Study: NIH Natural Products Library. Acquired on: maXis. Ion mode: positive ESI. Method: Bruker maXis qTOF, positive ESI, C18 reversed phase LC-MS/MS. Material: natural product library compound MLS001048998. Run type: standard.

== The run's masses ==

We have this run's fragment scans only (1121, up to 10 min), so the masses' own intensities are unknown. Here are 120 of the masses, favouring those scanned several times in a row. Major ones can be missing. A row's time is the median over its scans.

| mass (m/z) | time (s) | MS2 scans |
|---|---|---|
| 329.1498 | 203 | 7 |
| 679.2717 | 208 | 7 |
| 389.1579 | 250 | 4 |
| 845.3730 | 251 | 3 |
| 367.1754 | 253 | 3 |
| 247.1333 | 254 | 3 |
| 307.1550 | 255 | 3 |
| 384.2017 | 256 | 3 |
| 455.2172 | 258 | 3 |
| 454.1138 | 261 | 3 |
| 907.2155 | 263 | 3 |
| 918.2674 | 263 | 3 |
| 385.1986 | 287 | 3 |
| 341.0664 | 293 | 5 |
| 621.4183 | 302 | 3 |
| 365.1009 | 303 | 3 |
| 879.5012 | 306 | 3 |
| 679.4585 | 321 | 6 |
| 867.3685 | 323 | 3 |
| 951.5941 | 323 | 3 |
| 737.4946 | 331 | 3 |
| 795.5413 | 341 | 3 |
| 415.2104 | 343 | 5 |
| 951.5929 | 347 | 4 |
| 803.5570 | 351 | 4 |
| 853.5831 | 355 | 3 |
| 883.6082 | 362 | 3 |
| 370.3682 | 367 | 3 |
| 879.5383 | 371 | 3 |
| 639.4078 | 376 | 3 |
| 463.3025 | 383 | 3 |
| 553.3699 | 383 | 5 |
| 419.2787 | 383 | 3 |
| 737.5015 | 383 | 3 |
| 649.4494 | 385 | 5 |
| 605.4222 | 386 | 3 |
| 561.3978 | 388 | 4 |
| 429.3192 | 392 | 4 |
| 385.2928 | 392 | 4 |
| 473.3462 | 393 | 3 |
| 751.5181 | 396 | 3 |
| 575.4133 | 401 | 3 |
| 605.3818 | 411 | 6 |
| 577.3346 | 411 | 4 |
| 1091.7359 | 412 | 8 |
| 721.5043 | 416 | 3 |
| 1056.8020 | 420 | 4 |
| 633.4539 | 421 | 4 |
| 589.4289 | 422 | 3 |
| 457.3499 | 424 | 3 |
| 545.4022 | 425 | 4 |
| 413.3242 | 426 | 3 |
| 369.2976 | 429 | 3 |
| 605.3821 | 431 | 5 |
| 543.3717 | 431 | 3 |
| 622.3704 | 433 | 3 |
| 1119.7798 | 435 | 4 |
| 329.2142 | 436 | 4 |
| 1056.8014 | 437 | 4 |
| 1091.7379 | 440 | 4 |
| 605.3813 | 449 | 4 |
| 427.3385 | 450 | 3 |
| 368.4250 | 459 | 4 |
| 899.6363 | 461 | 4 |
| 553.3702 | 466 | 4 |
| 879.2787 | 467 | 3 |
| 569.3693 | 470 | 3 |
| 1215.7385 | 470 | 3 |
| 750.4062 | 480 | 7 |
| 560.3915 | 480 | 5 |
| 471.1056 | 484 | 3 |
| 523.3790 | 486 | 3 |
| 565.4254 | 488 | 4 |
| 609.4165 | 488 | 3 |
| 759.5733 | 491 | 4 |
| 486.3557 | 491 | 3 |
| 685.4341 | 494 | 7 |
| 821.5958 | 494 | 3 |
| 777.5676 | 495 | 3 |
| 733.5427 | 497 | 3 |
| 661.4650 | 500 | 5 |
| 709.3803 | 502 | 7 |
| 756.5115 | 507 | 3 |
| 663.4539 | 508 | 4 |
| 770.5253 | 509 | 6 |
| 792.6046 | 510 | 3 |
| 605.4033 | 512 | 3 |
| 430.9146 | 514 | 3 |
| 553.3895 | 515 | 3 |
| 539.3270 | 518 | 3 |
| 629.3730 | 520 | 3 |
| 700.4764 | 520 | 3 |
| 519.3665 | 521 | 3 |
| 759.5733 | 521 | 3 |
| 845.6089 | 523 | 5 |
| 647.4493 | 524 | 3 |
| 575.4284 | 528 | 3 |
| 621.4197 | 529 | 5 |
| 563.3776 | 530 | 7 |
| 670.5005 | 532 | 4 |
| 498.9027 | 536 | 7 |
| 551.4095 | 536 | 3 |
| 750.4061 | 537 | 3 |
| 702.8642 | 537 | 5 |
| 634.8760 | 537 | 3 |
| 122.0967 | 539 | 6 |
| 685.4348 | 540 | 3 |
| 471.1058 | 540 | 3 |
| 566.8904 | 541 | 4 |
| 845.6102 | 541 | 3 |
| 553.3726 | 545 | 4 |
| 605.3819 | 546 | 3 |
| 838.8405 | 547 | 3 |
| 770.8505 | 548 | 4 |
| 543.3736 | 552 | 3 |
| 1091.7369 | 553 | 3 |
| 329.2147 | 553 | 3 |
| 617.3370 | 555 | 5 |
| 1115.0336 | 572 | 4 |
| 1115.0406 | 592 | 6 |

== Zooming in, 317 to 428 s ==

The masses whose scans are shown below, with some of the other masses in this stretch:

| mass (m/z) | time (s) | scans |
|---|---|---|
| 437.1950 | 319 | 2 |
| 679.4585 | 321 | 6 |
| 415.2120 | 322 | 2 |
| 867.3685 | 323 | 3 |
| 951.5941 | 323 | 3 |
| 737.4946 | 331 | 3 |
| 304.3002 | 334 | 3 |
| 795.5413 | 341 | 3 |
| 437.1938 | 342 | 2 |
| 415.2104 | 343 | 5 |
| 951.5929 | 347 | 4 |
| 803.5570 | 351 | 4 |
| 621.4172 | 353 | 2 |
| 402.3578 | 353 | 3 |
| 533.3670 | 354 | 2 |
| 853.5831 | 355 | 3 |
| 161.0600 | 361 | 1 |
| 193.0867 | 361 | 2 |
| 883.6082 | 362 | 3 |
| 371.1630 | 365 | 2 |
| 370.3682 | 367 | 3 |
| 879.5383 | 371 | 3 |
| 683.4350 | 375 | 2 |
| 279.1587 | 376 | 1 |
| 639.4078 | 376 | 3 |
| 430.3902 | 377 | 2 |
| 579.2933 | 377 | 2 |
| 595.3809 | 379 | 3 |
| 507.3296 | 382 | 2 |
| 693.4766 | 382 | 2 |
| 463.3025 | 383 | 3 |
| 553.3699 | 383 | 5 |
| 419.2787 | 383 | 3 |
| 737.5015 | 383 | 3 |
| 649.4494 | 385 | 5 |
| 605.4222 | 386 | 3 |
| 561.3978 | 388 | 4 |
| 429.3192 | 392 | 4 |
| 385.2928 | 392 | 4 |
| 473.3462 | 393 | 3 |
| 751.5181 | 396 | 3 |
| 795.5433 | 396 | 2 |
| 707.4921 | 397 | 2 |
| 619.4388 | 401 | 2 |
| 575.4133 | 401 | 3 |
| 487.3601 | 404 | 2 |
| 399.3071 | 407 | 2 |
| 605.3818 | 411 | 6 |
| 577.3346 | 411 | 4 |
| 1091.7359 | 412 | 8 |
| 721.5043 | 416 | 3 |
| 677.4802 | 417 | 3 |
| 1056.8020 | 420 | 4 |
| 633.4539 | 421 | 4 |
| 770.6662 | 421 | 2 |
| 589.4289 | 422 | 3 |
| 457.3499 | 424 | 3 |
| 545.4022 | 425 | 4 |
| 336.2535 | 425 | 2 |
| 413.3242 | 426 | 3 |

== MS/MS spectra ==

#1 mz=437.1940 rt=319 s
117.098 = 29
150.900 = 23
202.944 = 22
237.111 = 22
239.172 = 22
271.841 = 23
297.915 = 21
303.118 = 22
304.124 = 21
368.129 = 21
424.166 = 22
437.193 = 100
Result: Tentative composition C24H30NaO6+. This scan alone may not settle the call.

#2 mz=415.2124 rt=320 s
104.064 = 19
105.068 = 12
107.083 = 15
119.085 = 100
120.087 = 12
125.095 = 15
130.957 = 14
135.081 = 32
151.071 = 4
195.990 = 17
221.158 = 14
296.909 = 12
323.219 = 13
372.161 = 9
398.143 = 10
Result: Tentative composition C24H31O6+. This scan alone may not settle the call.
Assigned peaks:
  m/z 119.085 C9H11+
  m/z 125.095 C8H13O+
  m/z 135.081 C9H11O+

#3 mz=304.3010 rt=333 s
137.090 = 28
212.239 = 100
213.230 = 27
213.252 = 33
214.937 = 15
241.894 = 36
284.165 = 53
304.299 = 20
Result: Tentatively Benzododecinium, CCCCCCCCCCCC[N+](C)(C)Cc1ccccc1 or a related isomer (C21H38N, [M]+). Some main peaks are unassigned, so the spectrum may be mixed.

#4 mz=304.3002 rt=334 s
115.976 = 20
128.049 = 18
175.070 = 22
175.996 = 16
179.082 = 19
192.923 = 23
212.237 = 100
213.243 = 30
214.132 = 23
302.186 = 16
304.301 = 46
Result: Tentative composition C21H38N+.

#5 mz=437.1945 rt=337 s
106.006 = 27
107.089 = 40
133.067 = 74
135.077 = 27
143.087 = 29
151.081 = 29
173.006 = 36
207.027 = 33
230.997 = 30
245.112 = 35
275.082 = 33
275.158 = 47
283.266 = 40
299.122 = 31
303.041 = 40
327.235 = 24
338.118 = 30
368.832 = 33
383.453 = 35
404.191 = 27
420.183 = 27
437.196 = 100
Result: Tentative composition C24H30NaO6+. Another ion of the same compound would help confirm this. Some main peaks are unassigned, so the spectrum may be mixed.

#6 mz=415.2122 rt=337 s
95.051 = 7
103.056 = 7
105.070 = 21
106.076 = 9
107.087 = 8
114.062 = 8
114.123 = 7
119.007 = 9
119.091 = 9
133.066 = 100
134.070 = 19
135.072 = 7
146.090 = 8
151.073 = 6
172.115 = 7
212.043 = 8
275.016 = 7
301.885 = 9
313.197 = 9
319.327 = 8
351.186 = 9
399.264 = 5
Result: Tentative composition C24H31O6+. This scan alone may not settle the call.
Chance of each structure:
  Schizandrin, COc1cc2c(c(OC)c1OC)-c1c(cc(OC)c(OC)c1OC)CC(C)(O)C(C)C2 as [M+H-H2O]+, p=0.06
  CCc1ccc(C2OC3COC(c4ccc(CC)cc4)OC3C(C(O)CO)O2)cc1 as [M+H]+, p=0.04
  Dimethyldibenzylidene sorbitol, Cc1ccc(C2OC3COC(c4ccc(C)c(C)c4)OC3C(C(O)CO)O2)cc1C as [M+H]+, p=0.04
  none of these, p=0.86
Assigned peaks:
  m/z 95.051 C6H7O+
  m/z 103.056 C8H7+
  m/z 105.070 C8H9+
  m/z 107.087 C8H11+
  m/z 133.066 C9H9O+

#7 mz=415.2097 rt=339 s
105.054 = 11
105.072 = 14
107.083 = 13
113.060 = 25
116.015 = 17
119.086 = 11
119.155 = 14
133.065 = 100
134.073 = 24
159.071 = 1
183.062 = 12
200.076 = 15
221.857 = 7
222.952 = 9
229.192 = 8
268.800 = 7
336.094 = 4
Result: Tentative composition C24H31O6+. This scan alone may not settle the call.
Chance of each structure:
  Schizandrin, COc1cc2c(c(OC)c1OC)-c1c(cc(OC)c(OC)c1OC)CC(C)(O)C(C)C2 as [M+H-H2O]+, p=0.06
  CCc1ccc(C2OC3COC(c4ccc(CC)cc4)OC3C(C(O)CO)O2)cc1 as [M+H]+, p=0.04
  Dimethyldibenzylidene sorbitol, Cc1ccc(C2OC3COC(c4ccc(C)c(C)c4)OC3C(C(O)CO)O2)cc1C as [M+H]+, p=0.04
  none of these, p=0.86
Assigned peaks:
  m/z 105.054 C4H9O3+
  m/z 113.060 C6H9O2+
  m/z 119.086 C9H11+
  m/z 133.065 C9H9O+

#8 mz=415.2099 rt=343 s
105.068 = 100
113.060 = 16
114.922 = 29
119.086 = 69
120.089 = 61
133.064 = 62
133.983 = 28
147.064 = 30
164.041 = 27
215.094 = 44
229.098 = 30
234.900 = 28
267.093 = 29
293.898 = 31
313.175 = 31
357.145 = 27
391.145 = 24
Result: Tentative composition C24H31O6+. This scan alone may not settle the call. Some main peaks are unassigned, so the spectrum may be mixed.

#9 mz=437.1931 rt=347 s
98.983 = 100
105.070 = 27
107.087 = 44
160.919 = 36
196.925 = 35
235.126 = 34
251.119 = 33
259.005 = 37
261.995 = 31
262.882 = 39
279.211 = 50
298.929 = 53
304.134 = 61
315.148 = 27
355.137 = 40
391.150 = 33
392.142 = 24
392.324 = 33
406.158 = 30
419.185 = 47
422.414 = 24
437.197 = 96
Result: Tentative composition C24H30NaO6+. Another ion of the same compound would help confirm this.

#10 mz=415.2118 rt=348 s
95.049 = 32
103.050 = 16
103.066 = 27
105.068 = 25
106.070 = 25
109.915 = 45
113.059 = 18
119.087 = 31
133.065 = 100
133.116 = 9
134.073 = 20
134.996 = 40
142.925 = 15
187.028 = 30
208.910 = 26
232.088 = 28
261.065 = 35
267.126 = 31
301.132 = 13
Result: Tentative composition C24H31O6+. This scan alone may not settle the call. Some main peaks are unassigned, so the spectrum may be mixed.

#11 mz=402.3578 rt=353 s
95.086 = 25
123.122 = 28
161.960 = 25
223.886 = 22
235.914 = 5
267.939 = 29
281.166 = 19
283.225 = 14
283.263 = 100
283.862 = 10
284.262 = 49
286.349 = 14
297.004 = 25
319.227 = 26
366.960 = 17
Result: Tentative composition C23H48NO4+. This scan alone may not settle the call. Some main peaks are unassigned, so the spectrum may be mixed.

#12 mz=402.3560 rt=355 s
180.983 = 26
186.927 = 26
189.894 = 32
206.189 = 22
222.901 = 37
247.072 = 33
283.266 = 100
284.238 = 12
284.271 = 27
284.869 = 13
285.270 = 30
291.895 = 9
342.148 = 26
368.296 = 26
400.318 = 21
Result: Tentative composition C23H48NO4+. This scan alone may not settle the call.

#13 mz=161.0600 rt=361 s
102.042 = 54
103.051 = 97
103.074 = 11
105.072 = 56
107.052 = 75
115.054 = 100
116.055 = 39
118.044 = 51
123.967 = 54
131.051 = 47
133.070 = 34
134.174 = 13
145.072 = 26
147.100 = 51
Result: Likely formula C10H8O2 ([M+H]+, ion C10H9O2+). Some main peaks are unassigned, so the spectrum may be mixed.

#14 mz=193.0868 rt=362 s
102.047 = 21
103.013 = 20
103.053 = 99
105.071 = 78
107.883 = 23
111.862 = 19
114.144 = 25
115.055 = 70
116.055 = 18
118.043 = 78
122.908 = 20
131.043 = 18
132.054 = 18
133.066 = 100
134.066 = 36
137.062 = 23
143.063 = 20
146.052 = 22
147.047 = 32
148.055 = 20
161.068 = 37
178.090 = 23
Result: Tentative composition C11H13O3+.
Assigned peaks:
  m/z 103.053 C8H7+
  m/z 105.071 C8H9+
  m/z 115.055 C9H7+
  m/z 133.066 C9H9O+
  m/z 137.062 C8H9O2+

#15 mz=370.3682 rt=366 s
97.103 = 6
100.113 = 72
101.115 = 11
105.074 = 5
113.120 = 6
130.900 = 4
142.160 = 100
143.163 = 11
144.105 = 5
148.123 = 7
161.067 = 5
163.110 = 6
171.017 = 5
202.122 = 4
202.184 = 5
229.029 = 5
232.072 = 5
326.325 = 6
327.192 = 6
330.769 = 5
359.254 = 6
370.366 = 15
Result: Tentative composition C23H48NO2+. This scan alone may not settle the call.
Assigned peaks:
  m/z 97.103 C7H13+
  m/z 100.113 C6H14N+
  m/z 142.160 C9H20N+
  m/z 370.366 C23H48NO2+ precursor

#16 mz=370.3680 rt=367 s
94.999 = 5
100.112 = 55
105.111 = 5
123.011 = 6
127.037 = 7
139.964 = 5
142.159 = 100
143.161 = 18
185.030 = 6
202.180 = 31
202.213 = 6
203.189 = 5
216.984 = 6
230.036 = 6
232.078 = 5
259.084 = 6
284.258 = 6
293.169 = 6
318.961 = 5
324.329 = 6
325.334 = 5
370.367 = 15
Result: Likely formula C23H47NO2 ([M+H]+, ion C23H48NO2+).
Chance of each structure for C23H47NO2 [M+H]+:
  CCCCCCCCCCCCOC(=O)CCN(CCCC)CCCC (in silico), p=0.15
  none of these, p=0.85
Assigned peaks:
  m/z 100.112 C6H14N+
  m/z 142.159 C9H20N+
  m/z 202.180 C11H24NO2+
  m/z 284.258 C17H34NO2+
  m/z 324.329 C21H42NO+
  m/z 370.367 C23H48NO2+ precursor

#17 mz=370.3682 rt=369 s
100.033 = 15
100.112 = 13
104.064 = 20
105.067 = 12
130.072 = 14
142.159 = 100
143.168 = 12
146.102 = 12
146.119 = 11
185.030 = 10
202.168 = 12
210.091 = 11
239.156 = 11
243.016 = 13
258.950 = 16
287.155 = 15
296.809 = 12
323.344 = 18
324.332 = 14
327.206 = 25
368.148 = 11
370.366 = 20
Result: Tentative composition C23H48NO2+. Some main peaks are unassigned, so the spectrum may be mixed.

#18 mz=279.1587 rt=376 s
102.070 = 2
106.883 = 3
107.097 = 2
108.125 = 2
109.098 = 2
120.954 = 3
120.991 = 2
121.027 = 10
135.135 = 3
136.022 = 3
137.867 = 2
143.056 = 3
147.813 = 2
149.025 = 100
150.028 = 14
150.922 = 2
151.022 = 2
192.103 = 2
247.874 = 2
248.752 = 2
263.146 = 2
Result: Tentatively Dibutyl phthalate, CCCCOC(=O)c1ccccc1C(=O)OCCCC or a related isomer (C16H22O4, [M+H]+).
Chance of each structure for C16H22O4 [M+H]+:
  Dibutyl phthalate, CCCCOC(=O)c1ccccc1C(=O)OCCCC, p=0.21
  Octyl hydrogen phthalate, CCCCCCCCOC(=O)c1ccccc1C(=O)O, p=0.07
  Diisobutyl phthalate, CC(C)COC(=O)c1ccccc1C(=O)OCC(C)C, p=0.05
  Butyl isobutyl phthalate, CCCCOC(=O)c1ccccc1C(=O)OCC(C)C, p=0.04
  none of these, p=0.63
Assigned peaks:
  m/z 121.027 C7H5O2+
  m/z 149.025 C8H5O3+

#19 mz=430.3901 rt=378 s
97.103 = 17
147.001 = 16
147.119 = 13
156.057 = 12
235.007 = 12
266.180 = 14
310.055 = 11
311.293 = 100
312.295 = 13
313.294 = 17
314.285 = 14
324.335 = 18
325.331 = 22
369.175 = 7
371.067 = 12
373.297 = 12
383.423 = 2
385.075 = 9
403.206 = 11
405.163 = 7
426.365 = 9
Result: Tentative composition C25H52NO4+. This scan alone may not settle the call.

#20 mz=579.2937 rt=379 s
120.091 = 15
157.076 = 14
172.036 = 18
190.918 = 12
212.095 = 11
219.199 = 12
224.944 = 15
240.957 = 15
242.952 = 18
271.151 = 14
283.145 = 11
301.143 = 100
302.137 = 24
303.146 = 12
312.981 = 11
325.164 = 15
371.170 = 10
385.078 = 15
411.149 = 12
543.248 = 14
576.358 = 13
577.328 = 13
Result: Elutes with scan 18, and together they fit one molecule, C16H22O4, as [M+H]+ there and [2M+Na]+ here. That would make the ion C32H44NaO8+.
Assigned peaks:
  m/z 411.149 C23H23O7+

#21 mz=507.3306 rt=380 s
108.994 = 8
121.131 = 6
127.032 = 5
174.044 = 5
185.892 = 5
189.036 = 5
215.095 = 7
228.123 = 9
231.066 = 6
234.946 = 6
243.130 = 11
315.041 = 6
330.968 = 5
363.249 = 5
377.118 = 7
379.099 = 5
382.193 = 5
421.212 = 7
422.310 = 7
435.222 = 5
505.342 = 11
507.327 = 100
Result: Tentative composition C29H47O7+. This scan alone may not settle the call.

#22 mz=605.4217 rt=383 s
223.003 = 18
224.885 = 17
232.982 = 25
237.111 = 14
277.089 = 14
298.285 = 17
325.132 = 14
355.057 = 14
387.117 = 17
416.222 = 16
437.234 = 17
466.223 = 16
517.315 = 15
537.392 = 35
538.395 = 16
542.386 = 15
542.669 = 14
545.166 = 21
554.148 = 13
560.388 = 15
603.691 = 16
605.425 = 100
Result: Tentative composition C30H62NaO10+. Another ion of the same compound would help confirm this. Some main peaks are unassigned, so the spectrum may be mixed.

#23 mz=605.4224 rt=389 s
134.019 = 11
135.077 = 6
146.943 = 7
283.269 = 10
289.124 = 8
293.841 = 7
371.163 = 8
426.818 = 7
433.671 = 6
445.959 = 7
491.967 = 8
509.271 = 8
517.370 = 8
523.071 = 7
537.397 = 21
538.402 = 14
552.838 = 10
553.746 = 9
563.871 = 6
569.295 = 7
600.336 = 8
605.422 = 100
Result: Tentative composition C30H62NaO10+. Another ion of the same compound would help confirm this.

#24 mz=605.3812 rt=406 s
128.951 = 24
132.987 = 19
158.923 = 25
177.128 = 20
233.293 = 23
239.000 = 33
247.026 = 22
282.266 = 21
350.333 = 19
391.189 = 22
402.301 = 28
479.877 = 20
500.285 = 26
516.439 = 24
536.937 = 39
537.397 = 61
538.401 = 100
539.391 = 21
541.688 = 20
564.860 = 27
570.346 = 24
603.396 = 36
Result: Neutral losses: H2O + NH3 to 570.346, C8H13NO5 to 402.301.

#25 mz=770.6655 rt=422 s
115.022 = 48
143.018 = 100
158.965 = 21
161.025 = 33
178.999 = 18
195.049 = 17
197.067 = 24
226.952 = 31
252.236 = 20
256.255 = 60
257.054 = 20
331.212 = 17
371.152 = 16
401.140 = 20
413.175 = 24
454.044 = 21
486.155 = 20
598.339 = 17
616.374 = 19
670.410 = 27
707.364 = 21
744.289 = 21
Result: Tentative composition C49H88NO5+. This scan alone may not settle the call. Some main peaks are unassigned, so the spectrum may be mixed.

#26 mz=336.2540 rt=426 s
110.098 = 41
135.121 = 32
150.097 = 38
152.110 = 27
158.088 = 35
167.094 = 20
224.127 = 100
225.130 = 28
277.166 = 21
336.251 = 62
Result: Tentative composition C20H34NO3+.

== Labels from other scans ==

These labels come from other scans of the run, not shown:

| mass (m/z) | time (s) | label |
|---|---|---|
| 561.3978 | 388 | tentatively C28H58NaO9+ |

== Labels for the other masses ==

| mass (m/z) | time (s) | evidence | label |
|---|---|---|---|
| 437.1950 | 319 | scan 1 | tentatively C24H30NaO6+ |
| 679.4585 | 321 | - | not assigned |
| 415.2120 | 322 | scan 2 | tentatively C24H31O6+ |
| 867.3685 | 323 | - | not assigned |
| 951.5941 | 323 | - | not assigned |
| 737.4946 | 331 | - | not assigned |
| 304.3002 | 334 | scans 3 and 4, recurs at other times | tentatively Benzododecinium or an isomer, C21H38N [M]+ (the spectrum may be mixed), usually a lab contaminant (perhaps background, or a peak's tail) |
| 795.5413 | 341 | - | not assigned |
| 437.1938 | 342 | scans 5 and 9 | tentatively C24H30NaO6+ (the spectrum may be mixed) |
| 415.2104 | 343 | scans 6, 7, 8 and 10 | tentatively C24H31O6+ |
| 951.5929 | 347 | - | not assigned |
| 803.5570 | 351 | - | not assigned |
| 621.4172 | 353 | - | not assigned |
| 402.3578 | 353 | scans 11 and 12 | tentatively C23H48NO4+ (the spectrum may be mixed) |
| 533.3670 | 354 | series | probably an ethoxylated polymer, one of a series 44.026 Da apart in neutral mass |
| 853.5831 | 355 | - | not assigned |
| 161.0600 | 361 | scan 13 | probably C10H8O2 [M+H]+ (the spectrum may be mixed) |
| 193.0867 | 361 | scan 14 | tentatively C11H13O3+ |
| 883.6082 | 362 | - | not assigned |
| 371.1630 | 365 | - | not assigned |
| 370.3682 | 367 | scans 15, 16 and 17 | probably C23H47NO2 [M+H]+ |
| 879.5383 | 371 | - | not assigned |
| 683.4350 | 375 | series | probably an ethoxylated polymer, one of a series 44.026 Da apart in neutral mass |
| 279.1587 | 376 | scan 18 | tentatively Dibutyl phthalate or an isomer, C16H22O4 [M+H]+, usually a lab contaminant |
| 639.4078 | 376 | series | probably an ethoxylated polymer, one of a series 44.026 Da apart in neutral mass |
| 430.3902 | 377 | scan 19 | tentatively C25H52NO4+ |
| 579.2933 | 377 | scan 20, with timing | probably [2M+Na]+ of the molecule that gives 279.1587 (tentatively Dibutyl phthalate or an isomer), usually a lab contaminant |
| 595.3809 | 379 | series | probably an ethoxylated polymer, one of a series 44.026 Da apart in neutral mass |
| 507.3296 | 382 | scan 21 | tentatively C29H47O7+, in a PEG-type series, so probably a contaminant |
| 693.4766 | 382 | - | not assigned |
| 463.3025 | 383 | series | probably an ethoxylated polymer, one of a series 44.026 Da apart in neutral mass |
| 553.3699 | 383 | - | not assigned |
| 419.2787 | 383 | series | probably an ethoxylated polymer, one of a series 44.026 Da apart in neutral mass |
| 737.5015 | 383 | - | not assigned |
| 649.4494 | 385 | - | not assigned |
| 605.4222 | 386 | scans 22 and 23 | tentatively C30H62NaO10+ (the spectrum may be mixed) |
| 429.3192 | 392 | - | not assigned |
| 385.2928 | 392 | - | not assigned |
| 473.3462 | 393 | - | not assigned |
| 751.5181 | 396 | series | probably an ethoxylated polymer, one of a series 44.026 Da apart in neutral mass |
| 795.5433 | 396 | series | probably an ethoxylated polymer, one of a series 44.026 Da apart in neutral mass |
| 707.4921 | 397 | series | probably an ethoxylated polymer, one of a series 44.026 Da apart in neutral mass |
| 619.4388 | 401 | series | probably an ethoxylated polymer, one of a series 44.026 Da apart in neutral mass |
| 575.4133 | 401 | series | probably an ethoxylated polymer, one of a series 44.026 Da apart in neutral mass |
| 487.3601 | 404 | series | probably an ethoxylated polymer, one of a series 44.026 Da apart in neutral mass |
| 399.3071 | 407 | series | probably an ethoxylated polymer, one of a series 44.026 Da apart in neutral mass |
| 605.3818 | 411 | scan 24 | not assigned |
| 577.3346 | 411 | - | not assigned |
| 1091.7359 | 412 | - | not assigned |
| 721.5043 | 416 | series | probably an ethoxylated polymer, one of a series 44.026 Da apart in neutral mass |
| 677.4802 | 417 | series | probably an ethoxylated polymer, one of a series 44.026 Da apart in neutral mass |
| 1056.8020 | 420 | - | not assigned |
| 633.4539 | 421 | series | probably an ethoxylated polymer, one of a series 44.026 Da apart in neutral mass |
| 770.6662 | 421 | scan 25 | tentatively C49H88NO5+ (the spectrum may be mixed) |
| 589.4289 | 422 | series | probably an ethoxylated polymer, one of a series 44.026 Da apart in neutral mass |
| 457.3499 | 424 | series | probably an ethoxylated polymer, one of a series 44.026 Da apart in neutral mass |
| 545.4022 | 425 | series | probably an ethoxylated polymer, one of a series 44.026 Da apart in neutral mass |
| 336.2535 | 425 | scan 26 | tentatively C20H34NO3+ |
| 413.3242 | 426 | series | probably an ethoxylated polymer, one of a series 44.026 Da apart in neutral mass |

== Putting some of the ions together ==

- At 376 s, 2 masses probably come from one molecule, tentatively Dibutyl phthalate or an isomer (C16H22O4), usually a lab contaminant: 279.1587 [M+H]+ and 579.2933 [2M+Na]+.